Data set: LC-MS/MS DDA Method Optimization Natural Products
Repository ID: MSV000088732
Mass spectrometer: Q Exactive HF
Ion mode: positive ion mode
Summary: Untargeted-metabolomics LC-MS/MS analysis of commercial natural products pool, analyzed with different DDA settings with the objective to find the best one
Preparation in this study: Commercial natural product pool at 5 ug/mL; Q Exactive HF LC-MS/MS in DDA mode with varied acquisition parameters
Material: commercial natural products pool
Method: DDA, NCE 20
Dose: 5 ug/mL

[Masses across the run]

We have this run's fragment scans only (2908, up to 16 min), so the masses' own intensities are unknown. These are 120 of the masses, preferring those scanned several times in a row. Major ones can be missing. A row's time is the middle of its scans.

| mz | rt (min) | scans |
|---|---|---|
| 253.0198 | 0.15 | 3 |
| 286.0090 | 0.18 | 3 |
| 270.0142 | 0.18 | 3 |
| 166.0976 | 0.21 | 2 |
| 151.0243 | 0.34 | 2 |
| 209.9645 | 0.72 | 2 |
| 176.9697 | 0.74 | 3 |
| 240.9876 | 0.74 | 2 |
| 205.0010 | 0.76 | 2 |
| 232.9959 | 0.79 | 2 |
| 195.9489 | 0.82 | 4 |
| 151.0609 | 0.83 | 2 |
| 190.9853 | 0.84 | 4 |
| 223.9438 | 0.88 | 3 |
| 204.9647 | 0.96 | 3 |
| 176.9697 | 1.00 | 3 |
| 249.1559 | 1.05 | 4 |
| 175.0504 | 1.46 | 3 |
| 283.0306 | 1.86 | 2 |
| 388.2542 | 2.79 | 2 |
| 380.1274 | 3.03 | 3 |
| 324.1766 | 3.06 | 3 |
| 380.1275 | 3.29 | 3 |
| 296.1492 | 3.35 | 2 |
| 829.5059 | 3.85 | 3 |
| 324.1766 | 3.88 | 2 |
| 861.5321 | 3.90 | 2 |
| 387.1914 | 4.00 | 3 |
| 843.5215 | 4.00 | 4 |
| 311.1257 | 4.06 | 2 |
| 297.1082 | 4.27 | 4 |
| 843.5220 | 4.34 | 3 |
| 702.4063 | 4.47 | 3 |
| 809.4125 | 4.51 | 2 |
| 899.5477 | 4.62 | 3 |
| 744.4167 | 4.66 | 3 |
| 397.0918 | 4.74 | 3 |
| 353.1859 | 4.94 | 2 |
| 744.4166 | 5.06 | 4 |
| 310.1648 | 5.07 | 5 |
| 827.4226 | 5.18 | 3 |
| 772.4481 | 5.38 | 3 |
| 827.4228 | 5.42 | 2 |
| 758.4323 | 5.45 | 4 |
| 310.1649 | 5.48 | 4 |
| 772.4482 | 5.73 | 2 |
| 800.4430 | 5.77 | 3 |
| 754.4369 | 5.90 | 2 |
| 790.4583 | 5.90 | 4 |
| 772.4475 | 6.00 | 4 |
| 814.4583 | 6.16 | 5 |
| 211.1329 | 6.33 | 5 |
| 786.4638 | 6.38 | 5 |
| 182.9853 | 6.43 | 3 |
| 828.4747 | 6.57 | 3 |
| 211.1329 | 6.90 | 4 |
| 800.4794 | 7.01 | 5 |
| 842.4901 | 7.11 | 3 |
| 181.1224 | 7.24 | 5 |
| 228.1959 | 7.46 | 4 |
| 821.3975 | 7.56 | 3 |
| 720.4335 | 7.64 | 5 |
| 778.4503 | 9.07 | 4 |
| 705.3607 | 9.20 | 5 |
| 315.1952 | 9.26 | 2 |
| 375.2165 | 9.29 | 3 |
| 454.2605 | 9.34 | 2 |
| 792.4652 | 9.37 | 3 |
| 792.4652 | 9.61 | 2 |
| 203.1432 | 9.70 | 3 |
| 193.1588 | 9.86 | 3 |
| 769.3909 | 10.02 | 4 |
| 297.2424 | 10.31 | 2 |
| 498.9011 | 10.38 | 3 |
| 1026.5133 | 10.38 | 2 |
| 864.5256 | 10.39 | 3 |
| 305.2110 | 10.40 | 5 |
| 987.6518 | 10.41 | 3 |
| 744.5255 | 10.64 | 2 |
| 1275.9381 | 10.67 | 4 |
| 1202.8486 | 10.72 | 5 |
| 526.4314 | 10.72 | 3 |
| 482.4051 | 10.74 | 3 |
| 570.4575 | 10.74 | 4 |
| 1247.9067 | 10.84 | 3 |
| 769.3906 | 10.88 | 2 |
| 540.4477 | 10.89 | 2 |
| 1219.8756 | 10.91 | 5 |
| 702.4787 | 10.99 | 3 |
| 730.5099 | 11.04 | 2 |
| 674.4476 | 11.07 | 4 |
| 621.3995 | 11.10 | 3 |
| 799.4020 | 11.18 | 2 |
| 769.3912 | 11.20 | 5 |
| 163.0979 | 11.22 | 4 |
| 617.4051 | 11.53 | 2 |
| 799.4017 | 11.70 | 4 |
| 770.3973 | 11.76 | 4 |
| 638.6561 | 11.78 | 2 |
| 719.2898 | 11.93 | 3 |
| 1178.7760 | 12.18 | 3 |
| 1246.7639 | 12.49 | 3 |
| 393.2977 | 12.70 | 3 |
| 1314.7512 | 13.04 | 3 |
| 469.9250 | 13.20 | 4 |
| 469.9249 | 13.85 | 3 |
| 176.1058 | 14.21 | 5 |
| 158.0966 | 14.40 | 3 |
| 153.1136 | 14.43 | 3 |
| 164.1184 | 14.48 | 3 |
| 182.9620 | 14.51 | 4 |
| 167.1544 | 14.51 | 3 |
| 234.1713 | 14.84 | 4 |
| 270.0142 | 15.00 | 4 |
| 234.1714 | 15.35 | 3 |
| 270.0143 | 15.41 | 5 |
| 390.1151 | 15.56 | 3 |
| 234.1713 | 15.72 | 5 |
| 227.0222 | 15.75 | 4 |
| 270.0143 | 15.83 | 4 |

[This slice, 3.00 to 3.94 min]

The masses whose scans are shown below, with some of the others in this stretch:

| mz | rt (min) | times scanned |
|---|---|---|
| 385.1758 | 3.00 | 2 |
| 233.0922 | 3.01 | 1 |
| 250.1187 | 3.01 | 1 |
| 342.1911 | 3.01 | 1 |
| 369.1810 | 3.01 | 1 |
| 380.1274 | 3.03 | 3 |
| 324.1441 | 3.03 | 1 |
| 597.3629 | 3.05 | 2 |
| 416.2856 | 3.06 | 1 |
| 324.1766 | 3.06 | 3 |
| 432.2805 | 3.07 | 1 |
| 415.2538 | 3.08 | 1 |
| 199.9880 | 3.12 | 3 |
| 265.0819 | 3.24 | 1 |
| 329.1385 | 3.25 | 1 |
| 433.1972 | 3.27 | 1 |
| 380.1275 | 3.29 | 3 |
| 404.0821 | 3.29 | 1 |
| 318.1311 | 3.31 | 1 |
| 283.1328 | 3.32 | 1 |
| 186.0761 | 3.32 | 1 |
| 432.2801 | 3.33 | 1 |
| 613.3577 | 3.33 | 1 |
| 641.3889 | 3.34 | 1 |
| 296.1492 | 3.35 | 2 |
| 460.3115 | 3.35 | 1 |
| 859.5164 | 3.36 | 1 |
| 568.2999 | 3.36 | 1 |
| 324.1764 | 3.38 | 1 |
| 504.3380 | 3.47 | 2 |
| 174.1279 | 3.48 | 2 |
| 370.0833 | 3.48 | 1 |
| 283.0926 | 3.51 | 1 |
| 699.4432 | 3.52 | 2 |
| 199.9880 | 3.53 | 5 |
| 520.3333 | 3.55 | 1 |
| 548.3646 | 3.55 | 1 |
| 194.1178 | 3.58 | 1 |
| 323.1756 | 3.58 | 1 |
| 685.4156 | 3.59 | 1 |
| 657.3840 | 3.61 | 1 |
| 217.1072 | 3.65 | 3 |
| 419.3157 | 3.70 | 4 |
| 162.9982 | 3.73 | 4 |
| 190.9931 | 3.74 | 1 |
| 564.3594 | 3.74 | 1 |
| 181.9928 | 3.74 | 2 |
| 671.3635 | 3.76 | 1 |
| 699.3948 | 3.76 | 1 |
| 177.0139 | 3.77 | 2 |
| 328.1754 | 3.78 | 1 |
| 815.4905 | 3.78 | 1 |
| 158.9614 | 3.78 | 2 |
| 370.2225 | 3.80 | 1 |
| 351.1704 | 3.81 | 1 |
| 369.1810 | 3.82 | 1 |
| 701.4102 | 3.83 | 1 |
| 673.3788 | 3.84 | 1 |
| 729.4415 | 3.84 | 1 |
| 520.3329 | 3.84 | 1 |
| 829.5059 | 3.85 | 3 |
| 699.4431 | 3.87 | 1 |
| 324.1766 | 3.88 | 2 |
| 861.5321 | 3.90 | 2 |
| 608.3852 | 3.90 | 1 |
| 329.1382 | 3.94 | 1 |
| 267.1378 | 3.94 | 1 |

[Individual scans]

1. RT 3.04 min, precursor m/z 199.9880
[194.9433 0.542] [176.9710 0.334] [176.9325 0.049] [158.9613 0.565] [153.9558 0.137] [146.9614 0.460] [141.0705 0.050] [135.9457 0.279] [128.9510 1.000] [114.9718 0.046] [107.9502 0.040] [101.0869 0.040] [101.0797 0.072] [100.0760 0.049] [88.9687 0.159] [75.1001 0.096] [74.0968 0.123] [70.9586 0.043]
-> Reads as inorganic or metal-containing ion.

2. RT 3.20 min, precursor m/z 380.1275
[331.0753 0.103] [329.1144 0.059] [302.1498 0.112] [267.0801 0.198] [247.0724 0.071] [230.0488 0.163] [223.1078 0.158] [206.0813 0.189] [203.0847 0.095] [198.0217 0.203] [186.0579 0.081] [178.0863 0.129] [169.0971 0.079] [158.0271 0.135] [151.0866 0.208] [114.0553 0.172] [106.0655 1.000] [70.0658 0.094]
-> Ion C17H22N3O5S+, likely [M+H]+ of C17H21N3O5S; structure open.
Structure candidates for C17H21N3O5S [M+H]+, most likely first:
- COC(=O)C(NC(=O)C(N)c1ccccc1)C1NC(C(=O)O)=C(C)CS1 (in silico) 0.07
- COC1(NC(=O)C(N)c2ccccc2)C(=O)N2C(C(=O)O)C(C)(C)SC21 0.06
- not listed 0.87
Annotated peaks:
- 70.0658 = C4H8N+
- 106.0655 = C7H8N+
- 114.0553 = C5H8NO2+
- 151.0866 = C8H11N2O+
- 158.0271 = C6H8NO2S+
- 169.0971 = C8H13N2O2+
- 178.0863 = C10H12NO2+
- 186.0579 = C8H12NO2S+
- 198.0217 = C8H8NO3S+
- 203.0847 = C8H15N2O2S+
- 206.0813 = C11H12NO3+
- 223.1078 = C11H15N2O3+
- 230.0488 = C9H12NO4S+
- 247.0724 = C12H11N2O4+
- 267.0801 = C12H15N2O3S+
- 302.1498 = C16H20N3O3+ (CH2O2S lost)
- 329.1144 = C17H17N2O5+
- 331.0753 = C16H15N2O4S+

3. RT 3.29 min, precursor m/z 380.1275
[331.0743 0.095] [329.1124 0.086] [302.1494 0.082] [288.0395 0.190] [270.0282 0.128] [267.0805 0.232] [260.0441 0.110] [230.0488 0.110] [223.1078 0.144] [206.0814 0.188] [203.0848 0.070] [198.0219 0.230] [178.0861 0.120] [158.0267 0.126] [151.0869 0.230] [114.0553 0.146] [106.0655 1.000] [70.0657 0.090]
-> Ion C17H22N3O5S+, likely [M+H]+ of C17H21N3O5S; structure open. Class: Carboxylic acids and derivatives.
Annotated peaks:
- 70.0657 = C4H8N+
- 106.0655 = C7H8N+
- 114.0553 = C5H8NO2+
- 151.0869 = C8H11N2O+
- 158.0267 = C6H8NO2S+
- 178.0861 = C10H12NO2+
- 198.0219 = C8H8NO3S+
- 206.0814 = C11H12NO3+
- 223.1078 = C11H15N2O3+
- 230.0488 = C9H12NO4S+
- 267.0805 = C12H15N2O3S+
- 302.1494 = C16H20N3O3+ (CH2O2S lost)
- 331.0743 = C16H15N2O4S+

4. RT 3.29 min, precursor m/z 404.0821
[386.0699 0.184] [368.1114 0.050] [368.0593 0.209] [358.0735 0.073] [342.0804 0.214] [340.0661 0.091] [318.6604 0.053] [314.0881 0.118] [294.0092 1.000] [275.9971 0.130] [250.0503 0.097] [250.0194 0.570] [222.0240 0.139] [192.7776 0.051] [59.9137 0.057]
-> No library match. No formula scored well.

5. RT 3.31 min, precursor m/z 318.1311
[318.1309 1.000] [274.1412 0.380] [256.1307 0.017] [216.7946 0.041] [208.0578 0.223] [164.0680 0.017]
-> Tentatively CC12OC(=O)C1(C(O)C1C=CCCC1)NC(=O)C2CCO (C15H21NO5, [M+Na]+).
Structure candidates for C15H21NO5 [M+Na]+, most likely first:
- CC12OC(=O)C1(C(O)C1C=CCCC1)NC(=O)C2CCO 0.65
- CC12OCCC1C(=O)NC2(C(=O)O)C(O)C1C=CCCC1 0.05
- not listed 0.30
Annotated peaks:
- 164.0680 = C7H11NNaO2+
- 208.0578 = C8H11NNaO4+
- 256.1307 = C14H19NNaO2+ (CH2O3 lost)
- 274.1412 = C14H21NNaO3+ (CO2 lost)
- 318.1309 = C15H21NNaO5+ (precursor)

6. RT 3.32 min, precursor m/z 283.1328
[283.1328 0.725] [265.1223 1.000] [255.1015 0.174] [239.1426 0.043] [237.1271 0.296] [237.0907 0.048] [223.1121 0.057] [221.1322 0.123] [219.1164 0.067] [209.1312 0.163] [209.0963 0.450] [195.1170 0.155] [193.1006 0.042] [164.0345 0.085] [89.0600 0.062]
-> The ion is C18H19O3+.
Annotated peaks:
- 193.1006 = C15H13+ (C3H6O3 lost)
- 195.1170 = C15H15+ (C3H4O3 lost)
- 209.0963 = C15H13O+ (C3H6O2 lost)
- 219.1164 = C17H15+ (CH2O2 + H2O lost)
- 221.1322 = C17H17+ (CH2O3 lost)
- 223.1121 = C16H15O+ (C2H4O2 lost)
- 237.0907 = C16H13O2+ (C2H6O lost)
- 237.1271 = C17H17O+ (CH2O2 lost)
- 239.1426 = C17H19O+ (CO2 lost)
- 255.1015 = C16H15O3+ (C2H4 lost)
- 265.1223 = C18H17O2+ (H2O lost)
- 283.1328 = C18H19O3+ (precursor)

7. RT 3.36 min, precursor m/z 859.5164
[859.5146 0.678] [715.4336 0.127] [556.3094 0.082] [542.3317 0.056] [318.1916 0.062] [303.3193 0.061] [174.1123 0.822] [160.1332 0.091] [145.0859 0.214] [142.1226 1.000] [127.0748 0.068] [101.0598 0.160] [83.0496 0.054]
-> Ion C43H75N2O15+, likely [M+H]+ of C43H74N2O15; structure open.
Annotated peaks:
- 83.0496 = C5H7O+
- 101.0598 = C5H9O2+
- 127.0748 = C7H11O2+
- 142.1226 = C8H16NO+
- 145.0859 = C7H13O3+
- 160.1332 = C8H18NO2+
- 174.1123 = C8H16NO3+
- 318.1916 = C15H28NO6+
- 542.3317 = C28H48NO9+
- 859.5146 = C43H75N2O15+ (precursor)

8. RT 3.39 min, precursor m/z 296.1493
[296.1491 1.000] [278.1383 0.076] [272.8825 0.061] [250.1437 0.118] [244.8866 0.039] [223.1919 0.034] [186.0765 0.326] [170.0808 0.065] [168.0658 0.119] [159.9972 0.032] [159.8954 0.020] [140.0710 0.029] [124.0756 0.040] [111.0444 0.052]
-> Comes out with scan 5, and the two masses fit one molecule, C15H21NO5, as [M+Na]+ there and [M+H]+ here. So this ion is probably C15H22NO5+.
Structure candidates for C15H21NO5 [M+H]+, most likely first:
- CC12OC(=O)C1(C(O)C1C=CCCC1)NC(=O)C2CCO 0.18
- CC12OCCC1C(=O)NC2(C(=O)O)C(O)C1C=CCCC1 0.07
- not listed 0.75
Annotated peaks:
- 111.0444 = C6H7O2+
- 124.0756 = C7H10NO+
- 140.0710 = C7H10NO2+
- 168.0658 = C8H10NO3+
- 170.0808 = C8H12NO3+
- 186.0765 = C8H12NO4+
- 250.1437 = C14H20NO3+ (CH2O2 lost)
- 278.1383 = C15H20NO4+ (H2O lost)
- 296.1491 = C15H22NO5+ (precursor)

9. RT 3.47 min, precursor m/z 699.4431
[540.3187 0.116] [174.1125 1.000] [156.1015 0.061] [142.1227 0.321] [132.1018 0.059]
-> Level 3: C36H62N2O11 | [M+H]+ | COC1C(O)CC(=O)OC(C)CC=CC=CC(OC2CCC(N(C)C)C(C)O2)C(C)CC(CC=O)C1OC1OC(C)C(O)C(N(C)C)C1O or isomer.
Annotated peaks:
- 132.1018 = C6H14NO2+
- 142.1227 = C8H16NO+
- 156.1015 = C8H14NO2+
- 174.1125 = C8H16NO3+

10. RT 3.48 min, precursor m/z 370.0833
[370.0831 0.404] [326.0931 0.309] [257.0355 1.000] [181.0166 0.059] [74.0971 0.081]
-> Ion C16H17N3NaO4S+, likely [M+Na]+ of C16H17N3O4S; structure open. Class: Lactams.
Annotated peaks:
- 74.0971 = C4H12N+
- 257.0355 = C11H10N2NaO2S+
- 326.0931 = C15H17N3NaO2S+ (CO2 lost)
- 370.0831 = C16H17N3NaO4S+ (precursor)

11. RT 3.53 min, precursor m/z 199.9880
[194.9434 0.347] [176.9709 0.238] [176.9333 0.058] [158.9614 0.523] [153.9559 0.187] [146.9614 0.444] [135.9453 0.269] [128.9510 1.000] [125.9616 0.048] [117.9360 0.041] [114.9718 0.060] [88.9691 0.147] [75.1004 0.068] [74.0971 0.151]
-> Reads as inorganic or metal-containing ion.

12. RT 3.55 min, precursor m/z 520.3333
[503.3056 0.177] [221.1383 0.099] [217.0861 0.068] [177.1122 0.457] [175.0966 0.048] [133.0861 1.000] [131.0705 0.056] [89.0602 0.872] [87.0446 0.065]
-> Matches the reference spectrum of undecaethylene glycol. Formula C22H46O12, ion [M+NH4]+, structure O(CCOCCOCCOCCOCCO)CCOCCOCCOCCOCCOCCO. Isomers are not excluded. (Organic oxygen compounds > Organooxygen compounds).
Annotated peaks:
- 87.0446 = C4H7O2+
- 89.0602 = C4H9O2+ (*CCOCCO)
- 131.0705 = C6H11O3+
- 133.0861 = C6H13O3+ (*CCOCCOCCO)
- 175.0966 = C8H15O4+
- 177.1122 = C8H17O4+ (*CCOCCOCCOCCO)
- 221.1383 = C10H21O5+ (*CCOCCOCCOCCOCCO)
- 503.3056 = C22H47O12+ (NH3 lost)

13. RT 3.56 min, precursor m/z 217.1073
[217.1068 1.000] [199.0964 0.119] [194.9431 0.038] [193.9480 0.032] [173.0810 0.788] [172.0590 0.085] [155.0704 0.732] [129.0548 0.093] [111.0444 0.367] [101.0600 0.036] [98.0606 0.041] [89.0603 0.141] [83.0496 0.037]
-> Tentatively Lactone G (AA-DEG), O=C1CCCCC(=O)OCCOCCO1 (C10H16O5, [M+H]+).
Structure candidates for C10H16O5 [M+H]+, most likely first:
- Lactone G (AA-DEG), O=C1CCCCC(=O)OCCOCCO1 0.61
- not listed 0.39
Annotated peaks:
- 83.0496 = C5H7O+
- 89.0603 = C4H9O2+
- 101.0600 = C5H9O2+
- 111.0444 = C6H7O2+
- 129.0548 = C6H9O3+ (C4H8O2 lost)
- 155.0704 = C8H11O3+ (C2H6O2 lost)
- 173.0810 = C8H13O4+ (C2H4O lost)
- 199.0964 = C10H15O4+ (H2O lost)
- 217.1068 = C10H17O5+ (precursor)

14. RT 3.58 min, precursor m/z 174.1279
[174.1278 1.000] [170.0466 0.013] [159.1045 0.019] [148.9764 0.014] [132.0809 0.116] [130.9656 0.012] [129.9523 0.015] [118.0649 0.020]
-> Tentatively 2,2,4-Trimethyl-1,2-dihydroquinoline, CC1=CC(C)(C)Nc2ccccc21 (C12H15N, [M+H]+).
Structure candidates for C12H15N [M+H]+, most likely first:
- 2,2,4-Trimethyl-1,2-dihydroquinoline, CC1=CC(C)(C)Nc2ccccc21 0.64
- not listed 0.36
Annotated peaks:
- 118.0649 = C8H8N+ (C4H8 lost)
- 132.0809 = C9H10N+ (C3H6 lost)
- 159.1045 = C11H13N+•
- 174.1278 = C12H16N+ (precursor)

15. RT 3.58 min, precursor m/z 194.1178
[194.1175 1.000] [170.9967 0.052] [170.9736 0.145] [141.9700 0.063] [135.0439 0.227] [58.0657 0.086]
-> Ion C11H16NO2+, likely [M+H]+ of C11H15NO2; structure open.
Structure candidates for C11H15NO2 [M+H]+, most likely first:
- 1,3-Benzodioxolylbutanamine, CCC(N)Cc1ccc2c(c1)OCO2 0.14
- not listed 0.86
Annotated peaks:
- 58.0657 = C3H8N+
- 135.0439 = C8H7O2+ (C3H9N lost)
- 194.1175 = C11H16NO2+ (precursor)

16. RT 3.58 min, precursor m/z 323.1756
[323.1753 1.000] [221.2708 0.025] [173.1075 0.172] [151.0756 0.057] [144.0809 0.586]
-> The ion is C20H23N2O2+.
Annotated peaks:
- 144.0809 = C10H10N+
- 151.0756 = C9H11O2+
- 173.1075 = C11H13N2+
- 323.1753 = C20H23N2O2+ (precursor)

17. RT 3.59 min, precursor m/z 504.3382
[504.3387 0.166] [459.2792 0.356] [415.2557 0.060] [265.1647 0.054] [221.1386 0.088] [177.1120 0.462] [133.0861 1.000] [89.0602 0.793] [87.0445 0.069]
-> Tentatively CCOCCOCCOCCOCCOCCOCCOCCOCCOCCOCCO (C22H46O11, [M+NH4]+). Class: Organooxygen compounds.
Structure candidates for C22H46O11 [M+NH4]+, most likely first:
- CCOCCOCCOCCOCCOCCOCCOCCOCCOCCOCCO 0.64
- OCCOCCOCCOCCOCCCCOCCOCCOCCOCCOCCO 0.03
- not listed 0.33
Annotated peaks:
- 87.0445 = C4H7O2+
- 89.0602 = C4H9O2+
- 133.0861 = C6H13O3+
- 177.1120 = C8H17O4+
- 221.1386 = C10H21O5+
- 265.1647 = C12H25O6+
- 459.2792 = C20H43O11+ (C2H7N lost)
- 504.3387 = C22H50NO11+ (precursor)

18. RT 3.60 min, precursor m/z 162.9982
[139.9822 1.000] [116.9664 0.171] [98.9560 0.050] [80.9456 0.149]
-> Reads as inorganic or metal-containing ion.

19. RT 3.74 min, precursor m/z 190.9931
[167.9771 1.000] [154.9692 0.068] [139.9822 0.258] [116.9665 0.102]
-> Reads as inorganic or metal-containing ion.

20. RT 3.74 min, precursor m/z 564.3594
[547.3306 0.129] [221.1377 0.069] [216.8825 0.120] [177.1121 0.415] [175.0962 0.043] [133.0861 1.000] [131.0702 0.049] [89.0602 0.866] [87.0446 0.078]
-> C24H50O13, seen as [M+NH4]+. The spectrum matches dodecaethylene glycol, OCCOCCOCCOCCOCCOCCOCCOCCOCCOCCOCCOCCO (MSI level 2). (Organic oxygen compounds / Organooxygen compounds).
Annotated peaks:
- 87.0446 = C4H7O2+
- 89.0602 = C4H9O2+ (*CCOCCO)
- 131.0702 = C6H11O3+
- 133.0861 = C6H13O3+ (*CCOCCOCCO)
- 175.0962 = C8H15O4+
- 177.1121 = C8H17O4+ (*CCOCCOCCOCCO)
- 221.1377 = C10H21O5+ (*CCOCCOCCOCCOCCO)

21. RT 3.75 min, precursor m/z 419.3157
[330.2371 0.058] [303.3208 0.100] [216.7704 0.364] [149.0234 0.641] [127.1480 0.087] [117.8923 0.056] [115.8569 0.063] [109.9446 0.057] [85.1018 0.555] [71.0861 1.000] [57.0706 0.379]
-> Ion C26H43O4+, likely [M+H]+ of C26H42O4; structure open. Class: Benzene and substituted derivatives.
Annotated peaks:
- 57.0706 = C4H9+
- 71.0861 = C5H11+
- 85.1018 = C6H13+
- 127.1480 = C9H19+
- 149.0234 = C8H5O3+

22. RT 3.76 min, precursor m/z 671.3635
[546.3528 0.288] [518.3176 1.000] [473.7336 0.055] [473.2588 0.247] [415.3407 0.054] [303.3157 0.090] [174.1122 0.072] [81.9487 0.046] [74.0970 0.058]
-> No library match. No formula scored well. Fragments with one fitting formula: 174.1122 C8H16NO3+, 74.0970 C4H12N+.

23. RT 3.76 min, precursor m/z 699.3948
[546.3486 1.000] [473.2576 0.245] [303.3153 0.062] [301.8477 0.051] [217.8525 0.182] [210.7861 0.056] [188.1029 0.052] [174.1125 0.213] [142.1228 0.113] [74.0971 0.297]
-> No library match. No formula scored well. Fragments with one fitting formula: 174.1125 C8H16NO3+, 142.1228 C8H16NO+.

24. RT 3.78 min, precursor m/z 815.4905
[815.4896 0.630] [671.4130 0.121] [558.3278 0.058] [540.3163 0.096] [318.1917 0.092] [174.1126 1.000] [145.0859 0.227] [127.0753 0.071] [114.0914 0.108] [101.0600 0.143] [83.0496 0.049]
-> Tentatively COC1C(O)CC(=O)OC(C)CC=CC=CC(OC2CCC(N)C(C)O2)C(C)CC(CC=O)C1OC1OC(C)C(OC2CC(C)(O)C(O)C(C)O2)C(N(C)C)C1O (C41H70N2O14, [M+H]+). Class: Organooxygen compounds.
Structure candidates for C41H70N2O14 [M+H]+, most likely first:
- COC1C(O)CC(=O)OC(C)CC=CC=CC(OC2CCC(N)C(C)O2)C(C)CC(CC=O)C1OC1OC(C)C(OC2CC(C)(O)C(O)C(C)O2)C(N(C)C)C1O 0.51
- not listed 0.49
Annotated peaks:
- 83.0496 = C5H7O+
- 101.0600 = C5H9O2+
- 114.0914 = C6H12NO+
- 127.0753 = C7H11O2+
- 145.0859 = C7H13O3+
- 174.1126 = C8H16NO3+
- 318.1917 = C15H28NO6+
- 540.3163 = C28H46NO9+
- 558.3278 = C28H48NO10+
- 671.4130 = C34H59N2O11+
- 815.4896 = C41H71N2O14+ (precursor)

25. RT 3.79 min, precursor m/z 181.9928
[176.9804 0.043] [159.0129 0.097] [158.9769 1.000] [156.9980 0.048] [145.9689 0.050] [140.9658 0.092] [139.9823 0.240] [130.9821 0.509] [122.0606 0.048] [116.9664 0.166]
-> Reads as inorganic or metal-containing ion.

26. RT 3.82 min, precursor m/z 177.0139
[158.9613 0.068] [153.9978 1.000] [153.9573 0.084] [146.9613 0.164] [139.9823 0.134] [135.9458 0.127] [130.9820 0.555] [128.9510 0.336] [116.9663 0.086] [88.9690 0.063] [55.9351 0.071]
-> Reads as inorganic or metal-containing ion.

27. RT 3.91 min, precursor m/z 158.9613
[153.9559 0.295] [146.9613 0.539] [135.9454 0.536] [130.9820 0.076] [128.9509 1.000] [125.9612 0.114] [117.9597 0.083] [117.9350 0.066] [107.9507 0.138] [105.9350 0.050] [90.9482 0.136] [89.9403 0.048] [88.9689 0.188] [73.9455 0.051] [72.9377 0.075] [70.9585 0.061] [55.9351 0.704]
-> Reads as salt cluster ion.

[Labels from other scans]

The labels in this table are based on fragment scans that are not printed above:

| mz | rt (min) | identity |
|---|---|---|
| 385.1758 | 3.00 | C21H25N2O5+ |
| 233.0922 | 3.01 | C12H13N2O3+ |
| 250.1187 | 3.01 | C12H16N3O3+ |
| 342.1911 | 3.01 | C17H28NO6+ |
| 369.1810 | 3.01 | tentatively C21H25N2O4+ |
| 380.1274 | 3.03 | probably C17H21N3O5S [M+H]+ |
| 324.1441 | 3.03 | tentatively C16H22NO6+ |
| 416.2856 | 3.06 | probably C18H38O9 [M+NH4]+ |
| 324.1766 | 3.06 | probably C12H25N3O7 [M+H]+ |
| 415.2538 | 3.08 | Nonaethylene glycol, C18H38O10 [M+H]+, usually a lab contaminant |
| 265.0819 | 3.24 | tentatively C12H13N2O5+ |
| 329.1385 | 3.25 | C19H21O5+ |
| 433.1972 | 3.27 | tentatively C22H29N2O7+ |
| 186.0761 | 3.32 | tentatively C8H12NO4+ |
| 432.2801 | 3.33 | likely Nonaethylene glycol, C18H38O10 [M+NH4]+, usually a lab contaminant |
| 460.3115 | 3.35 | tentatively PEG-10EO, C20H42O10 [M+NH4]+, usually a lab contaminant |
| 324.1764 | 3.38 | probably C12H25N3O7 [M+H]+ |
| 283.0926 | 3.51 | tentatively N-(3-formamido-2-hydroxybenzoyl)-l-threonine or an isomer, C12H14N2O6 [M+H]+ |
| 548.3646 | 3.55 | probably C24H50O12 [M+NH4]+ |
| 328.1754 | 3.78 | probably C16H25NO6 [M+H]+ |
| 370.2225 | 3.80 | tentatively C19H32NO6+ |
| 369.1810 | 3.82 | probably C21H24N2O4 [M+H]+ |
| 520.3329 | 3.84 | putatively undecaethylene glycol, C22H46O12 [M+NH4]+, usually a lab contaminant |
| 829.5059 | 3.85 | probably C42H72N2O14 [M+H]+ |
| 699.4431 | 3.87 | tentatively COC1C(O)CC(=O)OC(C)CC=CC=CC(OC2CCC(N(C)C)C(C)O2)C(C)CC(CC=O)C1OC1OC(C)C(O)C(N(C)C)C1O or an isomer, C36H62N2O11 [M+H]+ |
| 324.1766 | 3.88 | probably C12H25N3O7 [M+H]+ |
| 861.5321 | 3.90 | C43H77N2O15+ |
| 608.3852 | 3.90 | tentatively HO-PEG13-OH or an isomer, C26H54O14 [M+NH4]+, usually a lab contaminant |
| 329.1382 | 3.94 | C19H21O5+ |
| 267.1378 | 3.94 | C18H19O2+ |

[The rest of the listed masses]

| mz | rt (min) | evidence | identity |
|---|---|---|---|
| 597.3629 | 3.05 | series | likely a PEG-type polymer or detergent, one of a series 44.026 Da apart in neutral mass |
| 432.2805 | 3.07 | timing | probably [M+NH4]+ of the molecule that gives 415.2538 (Nonaethylene glycol), usually a lab contaminant |
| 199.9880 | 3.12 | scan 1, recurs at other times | probably an inorganic or metal-containing ion (perhaps background, or a peak's tail) |
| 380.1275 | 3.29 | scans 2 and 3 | probably C17H21N3O5S [M+H]+ |
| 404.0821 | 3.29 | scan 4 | unassigned |
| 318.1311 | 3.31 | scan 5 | tentatively CC12OC(=O)C1(C(O)C1C=CCCC1)NC(=O)C2CCO, C15H21NO5 [M+Na]+ |
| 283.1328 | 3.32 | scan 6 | C18H19O3+ |
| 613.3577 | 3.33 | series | likely a PEG-type polymer or detergent, one of a series 44.026 Da apart in neutral mass |
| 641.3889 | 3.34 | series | likely a PEG-type polymer or detergent, one of a series 44.026 Da apart in neutral mass |
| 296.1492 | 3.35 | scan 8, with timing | probably [M+H]+ of the molecule that gives 318.1311 (tentatively CC12OC(=O)C1(C(O)C1C=CCCC1)NC(=O)C2CCO) |
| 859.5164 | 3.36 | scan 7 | probably C43H74N2O15 [M+H]+ |
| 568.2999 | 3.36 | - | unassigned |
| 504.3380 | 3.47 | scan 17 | tentatively CCOCCOCCOCCOCCOCCOCCOCCOCCOCCOCCO, C22H46O11 [M+NH4]+, usually a lab contaminant |
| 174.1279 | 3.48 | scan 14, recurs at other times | tentatively 2,2,4-Trimethyl-1,2-dihydroquinoline, C12H15N [M+H]+, usually a lab contaminant (perhaps background, or a peak's tail) |
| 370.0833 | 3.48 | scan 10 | probably C16H17N3O4S [M+Na]+ |
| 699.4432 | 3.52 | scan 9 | tentatively COC1C(O)CC(=O)OC(C)CC=CC=CC(OC2CCC(N(C)C)C(C)O2)C(C)CC(CC=O)C1OC1OC(C)C(O)C(N(C)C)C1O or an isomer, C36H62N2O11 [M+H]+ |
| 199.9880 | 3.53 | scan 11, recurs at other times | probably an inorganic or metal-containing ion (perhaps background, or a peak's tail) |
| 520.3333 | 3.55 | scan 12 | putatively undecaethylene glycol, C22H46O12 [M+NH4]+, usually a lab contaminant |
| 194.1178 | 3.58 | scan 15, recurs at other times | probably C11H15NO2 [M+H]+ (perhaps background, or a peak's tail) |
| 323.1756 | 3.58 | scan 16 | C20H23N2O2+ |
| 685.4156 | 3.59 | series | likely a PEG-type polymer or detergent, one of a series 44.026 Da apart in neutral mass |
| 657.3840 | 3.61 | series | likely a PEG-type polymer or detergent, one of a series 44.026 Da apart in neutral mass |
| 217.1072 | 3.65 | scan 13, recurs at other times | tentatively Lactone G (AA-DEG), C10H16O5 [M+H]+, usually a lab contaminant (perhaps background, or a peak's tail) |
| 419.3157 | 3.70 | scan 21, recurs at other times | probably C26H42O4 [M+H]+ (perhaps background, or a peak's tail) |
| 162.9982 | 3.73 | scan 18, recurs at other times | probably an inorganic or metal-containing ion (perhaps background, or a peak's tail) |
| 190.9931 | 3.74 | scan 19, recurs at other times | probably an inorganic or metal-containing ion (perhaps background, or a peak's tail) |
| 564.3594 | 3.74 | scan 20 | putatively dodecaethylene glycol, C24H50O13 [M+NH4]+, usually a lab contaminant |
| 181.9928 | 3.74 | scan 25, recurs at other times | probably an inorganic or metal-containing ion (perhaps background, or a peak's tail) |
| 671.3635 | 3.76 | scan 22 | unassigned |
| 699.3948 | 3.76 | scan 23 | unassigned |
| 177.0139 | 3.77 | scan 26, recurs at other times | probably an inorganic or metal-containing ion (perhaps background, or a peak's tail) |
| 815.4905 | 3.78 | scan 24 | tentatively COC1C(O)CC(=O)OC(C)CC=CC=CC(OC2CCC(N)C(C)O2)C(C)CC(CC=O)C1OC1OC(C)C(OC2CC(C)(O)C(O)C(C)O2)C(N(C)C)C1O, C41H70N2O14 [M+H]+ |
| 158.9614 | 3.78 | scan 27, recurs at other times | probably a salt cluster ion (perhaps background, or a peak's tail) |
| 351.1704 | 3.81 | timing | probably [M+H-H2O]+ of the molecule that gives 369.1810 (C21H24N2O4) |
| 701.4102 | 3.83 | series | likely a PEG-type polymer or detergent, one of a series 44.026 Da apart in neutral mass |
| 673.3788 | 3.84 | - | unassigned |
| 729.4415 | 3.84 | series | likely a PEG-type polymer or detergent, one of a series 44.026 Da apart in neutral mass |

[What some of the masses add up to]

- At 3.08 min, 2 masses probably come from one molecule, Nonaethylene glycol (C18H38O10), usually a lab contaminant: 415.2538 [M+H]+ and 432.2805 [M+NH4]+.
- At 3.31 min, 2 masses probably come from one molecule, tentatively CC12OC(=O)C1(C(O)C1C=CCCC1)NC(=O)C2CCO (C15H21NO5): 318.1311 [M+Na]+ and 296.1492 [M+H]+.
- At 3.82 min, 2 masses probably come from one molecule, C21H24N2O4: 369.1810 [M+H]+ and 351.1704 [M+H-H2O]+.